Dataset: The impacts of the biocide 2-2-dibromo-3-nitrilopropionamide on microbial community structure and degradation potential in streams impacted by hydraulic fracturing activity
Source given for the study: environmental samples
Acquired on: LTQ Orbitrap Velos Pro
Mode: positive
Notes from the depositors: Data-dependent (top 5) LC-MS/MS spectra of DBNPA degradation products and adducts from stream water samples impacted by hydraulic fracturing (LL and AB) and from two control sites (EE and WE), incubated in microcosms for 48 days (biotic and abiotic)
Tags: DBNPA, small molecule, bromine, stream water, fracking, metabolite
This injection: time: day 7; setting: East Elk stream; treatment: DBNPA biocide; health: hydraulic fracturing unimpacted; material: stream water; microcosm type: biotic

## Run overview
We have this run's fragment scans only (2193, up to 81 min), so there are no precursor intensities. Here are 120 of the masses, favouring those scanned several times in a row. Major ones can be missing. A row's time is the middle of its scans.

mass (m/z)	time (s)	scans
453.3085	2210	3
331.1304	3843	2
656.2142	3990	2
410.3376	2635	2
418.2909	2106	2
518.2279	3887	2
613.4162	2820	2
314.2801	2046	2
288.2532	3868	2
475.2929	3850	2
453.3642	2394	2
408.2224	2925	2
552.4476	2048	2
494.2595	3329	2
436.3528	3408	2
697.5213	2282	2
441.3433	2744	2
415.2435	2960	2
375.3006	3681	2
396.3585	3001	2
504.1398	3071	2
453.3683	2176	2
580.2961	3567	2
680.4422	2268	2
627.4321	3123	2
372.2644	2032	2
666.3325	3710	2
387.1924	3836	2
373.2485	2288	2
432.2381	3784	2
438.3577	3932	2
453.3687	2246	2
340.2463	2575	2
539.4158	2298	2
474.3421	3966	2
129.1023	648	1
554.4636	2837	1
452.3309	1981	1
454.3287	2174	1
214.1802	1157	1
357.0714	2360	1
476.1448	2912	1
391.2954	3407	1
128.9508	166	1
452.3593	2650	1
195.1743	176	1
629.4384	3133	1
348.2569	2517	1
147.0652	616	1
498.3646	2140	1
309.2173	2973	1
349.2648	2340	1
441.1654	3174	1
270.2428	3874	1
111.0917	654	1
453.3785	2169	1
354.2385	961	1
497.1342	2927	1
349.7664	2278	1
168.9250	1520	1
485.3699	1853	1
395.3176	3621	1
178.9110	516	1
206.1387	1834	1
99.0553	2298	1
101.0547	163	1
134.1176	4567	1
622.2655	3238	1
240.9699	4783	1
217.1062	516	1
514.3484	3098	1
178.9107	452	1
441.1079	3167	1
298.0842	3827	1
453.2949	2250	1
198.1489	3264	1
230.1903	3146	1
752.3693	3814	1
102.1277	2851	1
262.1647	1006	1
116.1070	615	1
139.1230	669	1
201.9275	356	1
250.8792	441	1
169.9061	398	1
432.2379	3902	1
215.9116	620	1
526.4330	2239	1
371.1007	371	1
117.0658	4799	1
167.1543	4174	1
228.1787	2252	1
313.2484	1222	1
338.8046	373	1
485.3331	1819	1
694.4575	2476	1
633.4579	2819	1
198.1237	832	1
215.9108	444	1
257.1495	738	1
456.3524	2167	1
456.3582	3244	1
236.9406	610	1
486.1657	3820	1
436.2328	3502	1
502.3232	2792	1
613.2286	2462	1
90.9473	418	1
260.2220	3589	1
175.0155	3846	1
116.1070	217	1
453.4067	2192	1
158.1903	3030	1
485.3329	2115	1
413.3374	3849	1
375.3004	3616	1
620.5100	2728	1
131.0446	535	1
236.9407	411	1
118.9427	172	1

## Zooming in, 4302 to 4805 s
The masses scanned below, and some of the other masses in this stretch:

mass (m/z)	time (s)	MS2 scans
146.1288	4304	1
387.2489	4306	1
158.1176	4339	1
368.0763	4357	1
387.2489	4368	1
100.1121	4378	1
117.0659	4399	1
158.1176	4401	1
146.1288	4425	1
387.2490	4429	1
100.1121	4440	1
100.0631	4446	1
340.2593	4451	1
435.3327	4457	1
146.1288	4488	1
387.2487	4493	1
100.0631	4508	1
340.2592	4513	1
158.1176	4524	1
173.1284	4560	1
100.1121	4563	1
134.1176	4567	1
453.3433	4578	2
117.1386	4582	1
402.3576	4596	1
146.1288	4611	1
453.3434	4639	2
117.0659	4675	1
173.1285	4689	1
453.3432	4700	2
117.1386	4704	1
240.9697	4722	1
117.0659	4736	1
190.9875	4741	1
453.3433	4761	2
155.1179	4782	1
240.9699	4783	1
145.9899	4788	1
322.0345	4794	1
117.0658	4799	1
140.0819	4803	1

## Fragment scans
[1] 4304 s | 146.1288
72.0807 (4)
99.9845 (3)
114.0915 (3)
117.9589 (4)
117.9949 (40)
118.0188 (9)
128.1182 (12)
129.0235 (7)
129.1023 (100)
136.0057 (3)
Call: Likely formula C6H15N3O ([M+H]+, ion C6H16N3O+). Confidence 0.91.
Peaks:
  129.1023 C6H13N2O+ (NH3 lost)
  128.1182 C6H14N3+ (H2O lost)
  72.0807 C4H10N+ (C2H6N2O lost)
Candidates for C6H15N3O [M+H]+, with the chance of each:
  2-amino-N-(4-aminobutyl)acetamide, NCCCCNC(=O)CN: 15%
  3-amino-N-(3-aminopropyl)propanamide, NCCCNC(=O)CCN: 3%
  not listed: 82%

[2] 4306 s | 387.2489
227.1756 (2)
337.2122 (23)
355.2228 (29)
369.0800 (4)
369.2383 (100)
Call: Likely formula C19H34N2O6 ([M+H]+, ion C19H35N2O6+). Confidence 0.99.
Peaks:
  369.2383 C19H33N2O5+ (H2O lost)
  355.2228 C18H31N2O5+ (CH4O lost)
  337.2122 C18H29N2O4+
Candidates for C19H34N2O6 [M+H]+, with the chance of each:
  COC(=O)CCCCC(=O)NCCCCCCNC(=O)CCCCC(=O)O (in silico): 14%
  not listed: 86%

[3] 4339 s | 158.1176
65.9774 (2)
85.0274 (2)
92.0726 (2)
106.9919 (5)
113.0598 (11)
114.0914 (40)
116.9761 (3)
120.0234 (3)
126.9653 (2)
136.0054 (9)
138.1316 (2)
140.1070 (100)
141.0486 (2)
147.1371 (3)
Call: Tentative composition C8H16NO2+. This spectrum alone may not be enough to confirm it. Confidence 0.71.
Peaks:
  140.1070 C8H14NO+ (H2O lost)
  114.0914 C6H12NO+ (C2H4O lost)
  113.0598 C6H9O2+ (C2H7N lost)

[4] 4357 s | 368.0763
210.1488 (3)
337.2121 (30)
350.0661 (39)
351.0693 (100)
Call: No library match. Tentative formulas, best first: C14H19KNO8+, score 0.09. Precursor loses H2O to 350.0661.

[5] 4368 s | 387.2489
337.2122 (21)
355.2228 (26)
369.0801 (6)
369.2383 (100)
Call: Likely formula C19H34N2O6 ([M+H]+, ion C19H35N2O6+). Confidence 0.99.
Peaks:
  369.2383 C19H33N2O5+ (H2O lost)
  355.2228 C18H31N2O5+ (CH4O lost)
  337.2122 C18H29N2O4+
Candidates for C19H34N2O6 [M+H]+, with the chance of each:
  COC(=O)CCCCC(=O)NCCCCCCNC(=O)CCCCC(=O)O (in silico): 14%
  not listed: 86%

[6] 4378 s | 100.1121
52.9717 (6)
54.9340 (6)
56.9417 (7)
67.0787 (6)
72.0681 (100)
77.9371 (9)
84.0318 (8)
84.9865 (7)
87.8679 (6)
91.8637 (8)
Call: Tentative composition C6H14N+. Much of the strong signal is not assigned to this ion.

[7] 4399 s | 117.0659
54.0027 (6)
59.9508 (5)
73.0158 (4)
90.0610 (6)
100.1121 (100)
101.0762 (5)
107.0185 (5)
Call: Tentative composition C4H9N2O2+. Much of the strong signal is not assigned to this ion.

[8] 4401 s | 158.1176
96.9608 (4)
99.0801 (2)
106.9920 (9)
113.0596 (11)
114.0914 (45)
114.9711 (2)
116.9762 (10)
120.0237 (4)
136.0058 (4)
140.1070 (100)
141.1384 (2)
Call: Tentative composition C8H16NO2+. This spectrum alone may not be enough to confirm it. Confidence 0.65.
Peaks:
  140.1070 C8H14NO+ (H2O lost)
  114.0914 C6H12NO+ (C2H4O lost)
  113.0596 C6H9O2+ (C2H7N lost)

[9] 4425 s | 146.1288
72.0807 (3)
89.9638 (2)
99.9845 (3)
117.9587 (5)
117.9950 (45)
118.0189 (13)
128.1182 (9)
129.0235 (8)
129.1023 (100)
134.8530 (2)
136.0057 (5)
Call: Likely formula C6H15N3O ([M+H]+, ion C6H16N3O+). Confidence 0.91.
Peaks:
  129.1023 C6H13N2O+ (NH3 lost)
  128.1182 C6H14N3+ (H2O lost)
Candidates for C6H15N3O [M+H]+, with the chance of each:
  2-amino-N-(4-aminobutyl)acetamide, NCCCCNC(=O)CN: 15%
  3-amino-N-(3-aminopropyl)propanamide, NCCCNC(=O)CCN: 3%
  not listed: 82%

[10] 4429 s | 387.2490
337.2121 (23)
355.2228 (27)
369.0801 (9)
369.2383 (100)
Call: Likely formula C19H34N2O6 ([M+H]+, ion C19H35N2O6+). Confidence 0.99.
Peaks:
  369.2383 C19H33N2O5+ (H2O lost)
  355.2228 C18H31N2O5+ (CH4O lost)
  337.2121 C18H29N2O4+
Candidates for C19H34N2O6 [M+H]+, with the chance of each:
  COC(=O)CCCCC(=O)NCCCCCCNC(=O)CCCCC(=O)O (in silico): 14%
  not listed: 86%

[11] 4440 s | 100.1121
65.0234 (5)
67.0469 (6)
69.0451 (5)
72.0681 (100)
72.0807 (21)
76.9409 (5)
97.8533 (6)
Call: Likely formula C6H13N ([M+H]+, ion C6H14N+). Much of the strong signal is not assigned to this ion.

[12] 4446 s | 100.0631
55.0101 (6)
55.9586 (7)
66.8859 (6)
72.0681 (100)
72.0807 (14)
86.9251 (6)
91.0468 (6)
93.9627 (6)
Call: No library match. Formula: undetermined. Precursor loses CO to 72.0681.

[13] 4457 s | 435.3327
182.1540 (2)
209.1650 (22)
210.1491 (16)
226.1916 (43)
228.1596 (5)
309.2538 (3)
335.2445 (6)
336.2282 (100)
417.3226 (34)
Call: Ion formula C24H43N4O3+; adduct and structure open. This ion alone may not settle the call. Confidence 0.95.
Peaks:
  417.3226 C24H41N4O2+ (H2O lost)
  336.2282 C18H30N3O3+ (C6H13N lost)
  335.2445 C18H31N4O2+ (C6H12O lost)
  228.1596 C12H22NO3+
  226.1916 C12H24N3O+
  210.1491 C12H20NO2+
  209.1650 C12H21N2O+

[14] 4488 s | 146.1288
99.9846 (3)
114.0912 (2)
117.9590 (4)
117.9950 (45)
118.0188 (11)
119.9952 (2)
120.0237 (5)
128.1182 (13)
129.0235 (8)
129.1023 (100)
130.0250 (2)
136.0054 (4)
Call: Likely formula C6H15N3O ([M+H]+, ion C6H16N3O+). Confidence 0.92.
Peaks:
  129.1023 C6H13N2O+ (NH3 lost)
  128.1182 C6H14N3+ (H2O lost)
Candidates for C6H15N3O [M+H]+, with the chance of each:
  2-amino-N-(4-aminobutyl)acetamide, NCCCCNC(=O)CN: 15%
  3-amino-N-(3-aminopropyl)propanamide, NCCCNC(=O)CCN: 3%
  not listed: 82%

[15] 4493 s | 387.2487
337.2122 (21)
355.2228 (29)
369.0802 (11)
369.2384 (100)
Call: Likely formula C19H34N2O6 ([M+H]+, ion C19H35N2O6+). Confidence 0.99.
Peaks:
  369.2384 C19H33N2O5+ (H2O lost)
  355.2228 C18H31N2O5+ (CH4O lost)
  337.2122 C18H29N2O4+
Candidates for C19H34N2O6 [M+H]+, with the chance of each:
  COC(=O)CCCCC(=O)NCCCCCCNC(=O)CCCCC(=O)O (in silico): 14%
  not listed: 86%

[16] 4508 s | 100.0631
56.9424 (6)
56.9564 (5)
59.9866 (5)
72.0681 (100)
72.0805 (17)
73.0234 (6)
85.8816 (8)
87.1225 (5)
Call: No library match. Formula: undetermined. Precursor loses CO to 72.0681.

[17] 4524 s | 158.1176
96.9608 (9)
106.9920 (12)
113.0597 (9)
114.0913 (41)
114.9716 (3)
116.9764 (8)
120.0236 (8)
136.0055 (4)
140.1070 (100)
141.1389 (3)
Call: Tentative composition C8H16NO2+. This spectrum alone may not be enough to confirm it. Confidence 0.57.
Peaks:
  140.1070 C8H14NO+ (H2O lost)
  114.0913 C6H12NO+ (C2H4O lost)
  113.0597 C6H9O2+ (C2H7N lost)

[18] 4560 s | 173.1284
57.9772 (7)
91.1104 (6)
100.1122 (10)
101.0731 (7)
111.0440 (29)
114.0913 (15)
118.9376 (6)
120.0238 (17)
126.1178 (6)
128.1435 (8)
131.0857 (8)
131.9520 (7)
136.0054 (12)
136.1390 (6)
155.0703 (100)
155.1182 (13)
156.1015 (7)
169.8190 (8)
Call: Tentative composition C8H17N2O2+. Much of the strong signal is not assigned to this ion.

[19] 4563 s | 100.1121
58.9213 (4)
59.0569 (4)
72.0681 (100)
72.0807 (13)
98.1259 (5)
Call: Likely formula C6H13N ([M+H]+, ion C6H14N+). Much of the strong signal is not assigned to this ion.

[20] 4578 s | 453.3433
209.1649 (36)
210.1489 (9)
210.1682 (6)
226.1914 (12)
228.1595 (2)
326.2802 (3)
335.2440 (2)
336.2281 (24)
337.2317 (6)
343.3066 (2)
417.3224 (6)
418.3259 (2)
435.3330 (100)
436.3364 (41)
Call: Ion formula C24H45N4O4+; adduct and structure open. Confidence 1.00. Class: Lactams.
Peaks:
  435.3330 C24H43N4O3+ (H2O lost)
  417.3224 C24H41N4O2+ (2 H2O lost)
  336.2281 C18H30N3O3+ (C6H15NO lost)
  226.1914 C12H24N3O+
  210.1489 C12H20NO2+
  209.1649 C12H21N2O+

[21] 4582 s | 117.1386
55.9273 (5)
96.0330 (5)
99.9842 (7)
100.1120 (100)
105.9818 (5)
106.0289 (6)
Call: Likely formula C6H16N2 ([M+H]+, ion C6H17N2+). Confidence 0.99. Class: Organonitrogen compounds.
Peaks:
  100.1120 C6H14N+ (NH3 lost)
Candidates for C6H16N2 [M+H]+, with the chance of each:
  1,6-Hexanediamine, NCCCCCCN: 47%
  2-ethylbutane-1,3-diamine, CCC(CN)C(C)N: 5%
  N',N'-diethylethane-1,2-diamine, CCN(CC)CCN: 4%
  not listed: 44%

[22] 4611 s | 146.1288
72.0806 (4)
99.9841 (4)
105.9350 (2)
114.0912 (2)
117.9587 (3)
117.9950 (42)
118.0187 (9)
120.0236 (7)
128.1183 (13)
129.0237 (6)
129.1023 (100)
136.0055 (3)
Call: Likely formula C6H15N3O ([M+H]+, ion C6H16N3O+). Confidence 0.92.
Peaks:
  129.1023 C6H13N2O+ (NH3 lost)
  128.1183 C6H14N3+ (H2O lost)
Candidates for C6H15N3O [M+H]+, with the chance of each:
  2-amino-N-(4-aminobutyl)acetamide, NCCCCNC(=O)CN: 15%
  3-amino-N-(3-aminopropyl)propanamide, NCCCNC(=O)CCN: 3%
  not listed: 82%

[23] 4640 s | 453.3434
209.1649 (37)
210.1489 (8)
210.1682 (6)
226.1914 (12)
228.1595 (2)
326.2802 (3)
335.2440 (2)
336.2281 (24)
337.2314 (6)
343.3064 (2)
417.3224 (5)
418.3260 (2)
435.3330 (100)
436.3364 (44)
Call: Ion formula C24H45N4O4+; adduct and structure open. Confidence 1.00. Class: Lactams.
Peaks:
  435.3330 C24H43N4O3+ (H2O lost)
  417.3224 C24H41N4O2+ (2 H2O lost)
  336.2281 C18H30N3O3+ (C6H15NO lost)
  226.1914 C12H24N3O+
  210.1489 C12H20NO2+
  209.1649 C12H21N2O+

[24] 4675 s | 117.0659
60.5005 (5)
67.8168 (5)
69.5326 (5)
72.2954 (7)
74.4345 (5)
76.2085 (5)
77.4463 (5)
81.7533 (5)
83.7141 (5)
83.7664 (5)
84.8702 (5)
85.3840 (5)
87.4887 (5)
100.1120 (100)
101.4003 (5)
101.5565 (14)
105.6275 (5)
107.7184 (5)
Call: Likely formula C4H8N2O2 ([M+H]+, ion C4H9N2O2+). Much of the strong signal is not assigned to this ion.

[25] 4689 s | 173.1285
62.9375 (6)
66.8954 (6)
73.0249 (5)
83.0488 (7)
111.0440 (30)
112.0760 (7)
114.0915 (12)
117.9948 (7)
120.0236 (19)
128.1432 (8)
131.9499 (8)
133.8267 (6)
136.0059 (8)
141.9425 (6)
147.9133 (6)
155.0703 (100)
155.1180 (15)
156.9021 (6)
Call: Tentative composition C8H17N2O2+. Much of the strong signal is not assigned to this ion.

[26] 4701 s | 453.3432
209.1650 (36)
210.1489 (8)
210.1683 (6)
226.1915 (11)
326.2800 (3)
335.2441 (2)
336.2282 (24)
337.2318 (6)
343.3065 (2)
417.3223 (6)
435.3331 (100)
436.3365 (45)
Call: Ion formula C24H45N4O4+; adduct and structure open. Confidence 1.00. Class: Lactams.
Peaks:
  435.3331 C24H43N4O3+ (H2O lost)
  417.3223 C24H41N4O2+ (2 H2O lost)
  336.2282 C18H30N3O3+ (C6H15NO lost)
  226.1915 C12H24N3O+
  210.1489 C12H20NO2+
  209.1650 C12H21N2O+

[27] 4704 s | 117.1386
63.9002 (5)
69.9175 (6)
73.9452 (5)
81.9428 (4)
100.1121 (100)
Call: Likely formula C6H16N2 ([M+H]+, ion C6H17N2+). Confidence 0.99. Class: Organonitrogen compounds.
Peaks:
  100.1121 C6H14N+ (NH3 lost)
Candidates for C6H16N2 [M+H]+, with the chance of each:
  1,6-Hexanediamine, NCCCCCCN: 32%
  2-propan-2-ylpropane-1,3-diamine, CC(C)C(CN)CN: 6%
  N',N'-diethylethane-1,2-diamine, CCN(CC)CCN: 5%
  not listed: 57%

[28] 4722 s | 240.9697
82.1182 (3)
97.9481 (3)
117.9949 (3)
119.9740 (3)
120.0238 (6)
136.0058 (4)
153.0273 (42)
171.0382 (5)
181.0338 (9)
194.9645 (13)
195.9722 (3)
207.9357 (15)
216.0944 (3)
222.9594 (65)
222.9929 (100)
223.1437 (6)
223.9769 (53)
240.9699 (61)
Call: Reads as inorganic or metal-containing ion. Confidence 0.80.

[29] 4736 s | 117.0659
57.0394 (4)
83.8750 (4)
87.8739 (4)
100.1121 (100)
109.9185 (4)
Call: Likely formula C4H8N2O2 ([M+H]+, ion C4H9N2O2+). Much of the strong signal is not assigned to this ion.

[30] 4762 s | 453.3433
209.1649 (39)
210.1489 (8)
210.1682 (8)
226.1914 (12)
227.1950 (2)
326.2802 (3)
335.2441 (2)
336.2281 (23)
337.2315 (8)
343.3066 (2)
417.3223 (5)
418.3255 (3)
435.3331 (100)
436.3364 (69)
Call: Ion formula C24H45N4O4+; adduct and structure open. Confidence 1.00. Class: Lactams.
Peaks:
  435.3331 C24H43N4O3+ (H2O lost)
  417.3223 C24H41N4O2+ (2 H2O lost)
  336.2281 C18H30N3O3+ (C6H15NO lost)
  226.1914 C12H24N3O+
  210.1489 C12H20NO2+
  209.1649 C12H21N2O+

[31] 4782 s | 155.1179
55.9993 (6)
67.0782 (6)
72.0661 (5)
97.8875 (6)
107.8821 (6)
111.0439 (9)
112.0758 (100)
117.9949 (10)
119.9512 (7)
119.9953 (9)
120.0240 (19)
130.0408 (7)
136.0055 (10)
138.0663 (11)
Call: Likely formula C8H14N2O ([M+H]+, ion C8H15N2O+). Confidence 0.77.
Peaks:
  112.0758 C6H10NO+ (C2H5N lost)
Candidates for C8H14N2O [M+H]+, with the chance of each:
  Loline, CNC1C2CN3CCC(O2)C13: 14%
  not listed: 86%

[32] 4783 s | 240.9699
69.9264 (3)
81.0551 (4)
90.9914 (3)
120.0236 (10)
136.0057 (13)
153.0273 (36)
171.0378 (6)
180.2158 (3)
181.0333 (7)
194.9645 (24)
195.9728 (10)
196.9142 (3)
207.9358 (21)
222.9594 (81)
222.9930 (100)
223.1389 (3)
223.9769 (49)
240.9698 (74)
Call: Reads as inorganic or metal-containing ion. Confidence 0.80.

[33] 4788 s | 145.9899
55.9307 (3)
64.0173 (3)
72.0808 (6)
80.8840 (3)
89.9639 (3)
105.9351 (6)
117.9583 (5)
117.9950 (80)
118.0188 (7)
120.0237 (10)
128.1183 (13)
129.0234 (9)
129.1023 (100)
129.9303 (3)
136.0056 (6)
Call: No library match. Formula: undetermined. Precursor loses CO to 117.9950.

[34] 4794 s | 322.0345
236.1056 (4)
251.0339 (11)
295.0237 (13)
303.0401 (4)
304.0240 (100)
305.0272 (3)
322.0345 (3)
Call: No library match. Tentative formulas, best first: C12H13NNaO6S+, score 0.13; C9H12N3O8S+, score 0.11. Precursor loses H2O to 304.0240, HCN to 295.0237.

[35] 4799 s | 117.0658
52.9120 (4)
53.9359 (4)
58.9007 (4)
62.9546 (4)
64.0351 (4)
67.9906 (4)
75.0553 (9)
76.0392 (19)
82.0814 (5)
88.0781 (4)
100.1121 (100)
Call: Ion formula C4H9N2O2+; adduct and structure open. Much of the strong signal is not assigned to this ion.

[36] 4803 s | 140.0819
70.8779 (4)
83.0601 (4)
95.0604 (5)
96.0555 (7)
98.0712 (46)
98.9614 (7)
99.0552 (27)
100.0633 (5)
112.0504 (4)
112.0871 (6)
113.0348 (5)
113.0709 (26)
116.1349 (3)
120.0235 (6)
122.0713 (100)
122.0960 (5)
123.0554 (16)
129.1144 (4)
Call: Likely formula C6H9N3O ([M+H]+, ion C6H10N3O+). Confidence 0.85.
Peaks:
  123.0554 C6H7N2O+ (NH3 lost)
  122.0713 C6H8N3+ (H2O lost)
  113.0709 C5H9N2O+ (HCN lost)
  112.0871 C5H10N3+ (CO lost)
  112.0504 C4H6N3O+ (C2H4 lost)
  99.0552 C4H7N2O+ (C2H3N lost)
  98.0712 C4H8N3+ (C2H2O lost)
  96.0555 C4H6N3+ (C2H4O lost)
  95.0604 C5H7N2+ (CH3NO lost)
  83.0601 C4H7N2+ (C2H3NO lost)

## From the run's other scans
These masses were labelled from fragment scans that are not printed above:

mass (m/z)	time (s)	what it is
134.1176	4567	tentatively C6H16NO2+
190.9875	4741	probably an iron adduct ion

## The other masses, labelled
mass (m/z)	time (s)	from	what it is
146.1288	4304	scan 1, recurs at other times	probably C6H15N3O [M+H]+ (perhaps background, or a peak's tail)
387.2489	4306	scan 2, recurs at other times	probably C19H34N2O6 [M+H]+ (perhaps background, or a peak's tail)
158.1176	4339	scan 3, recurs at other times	tentatively C8H16NO2+ (perhaps background, or a peak's tail)
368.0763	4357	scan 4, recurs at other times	unassigned (perhaps background, or a peak's tail)
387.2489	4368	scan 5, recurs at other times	probably C19H34N2O6 [M+H]+ (perhaps background, or a peak's tail)
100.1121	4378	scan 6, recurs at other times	tentatively C6H14N+ (the spectrum may be mixed) (perhaps background, or a peak's tail)
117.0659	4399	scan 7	tentatively C4H9N2O2+ (the spectrum may be mixed)
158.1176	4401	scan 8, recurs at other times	tentatively C8H16NO2+ (perhaps background, or a peak's tail)
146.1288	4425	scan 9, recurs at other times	probably C6H15N3O [M+H]+ (perhaps background, or a peak's tail)
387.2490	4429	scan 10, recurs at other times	probably C19H34N2O6 [M+H]+ (perhaps background, or a peak's tail)
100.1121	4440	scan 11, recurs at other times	probably C6H13N [M+H]+ (the spectrum may be mixed) (perhaps background, or a peak's tail)
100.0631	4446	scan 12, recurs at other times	unassigned (perhaps background, or a peak's tail)
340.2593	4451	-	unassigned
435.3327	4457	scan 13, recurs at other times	probably C24H43N4O3+ (perhaps background, or a peak's tail)
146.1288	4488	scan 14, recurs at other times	probably C6H15N3O [M+H]+ (perhaps background, or a peak's tail)
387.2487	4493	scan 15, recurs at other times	probably C19H34N2O6 [M+H]+ (perhaps background, or a peak's tail)
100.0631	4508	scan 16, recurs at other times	unassigned (perhaps background, or a peak's tail)
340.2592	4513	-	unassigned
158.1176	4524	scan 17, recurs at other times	tentatively C8H16NO2+ (perhaps background, or a peak's tail)
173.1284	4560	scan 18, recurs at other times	tentatively C8H17N2O2+ (the spectrum may be mixed) (perhaps background, or a peak's tail)
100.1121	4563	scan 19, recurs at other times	probably C6H13N [M+H]+ (the spectrum may be mixed) (perhaps background, or a peak's tail)
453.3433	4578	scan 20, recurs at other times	C24H45N4O4+ (perhaps background, or a peak's tail)
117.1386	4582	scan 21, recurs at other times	probably C6H16N2 [M+H]+ (perhaps background, or a peak's tail)
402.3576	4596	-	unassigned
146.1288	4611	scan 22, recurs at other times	probably C6H15N3O [M+H]+ (perhaps background, or a peak's tail)
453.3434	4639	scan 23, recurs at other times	C24H45N4O4+ (perhaps background, or a peak's tail)
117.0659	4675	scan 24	probably C4H8N2O2 [M+H]+ (the spectrum may be mixed)
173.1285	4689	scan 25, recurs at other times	tentatively C8H17N2O2+ (the spectrum may be mixed) (perhaps background, or a peak's tail)
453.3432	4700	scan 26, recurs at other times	C24H45N4O4+ (perhaps background, or a peak's tail)
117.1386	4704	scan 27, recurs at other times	probably C6H16N2 [M+H]+ (perhaps background, or a peak's tail)
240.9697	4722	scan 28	probably an inorganic or metal-containing ion
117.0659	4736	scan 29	probably C4H8N2O2 [M+H]+ (the spectrum may be mixed)
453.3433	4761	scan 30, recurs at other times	C24H45N4O4+ (perhaps background, or a peak's tail)
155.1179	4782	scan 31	probably C8H14N2O [M+H]+
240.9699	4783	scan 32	probably an inorganic or metal-containing ion
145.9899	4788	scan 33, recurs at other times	unassigned (perhaps background, or a peak's tail)
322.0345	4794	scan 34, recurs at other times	unassigned (perhaps background, or a peak's tail)
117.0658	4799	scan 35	probably C4H9N2O2+ (the spectrum may be mixed)
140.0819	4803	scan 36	probably C6H9N3O [M+H]+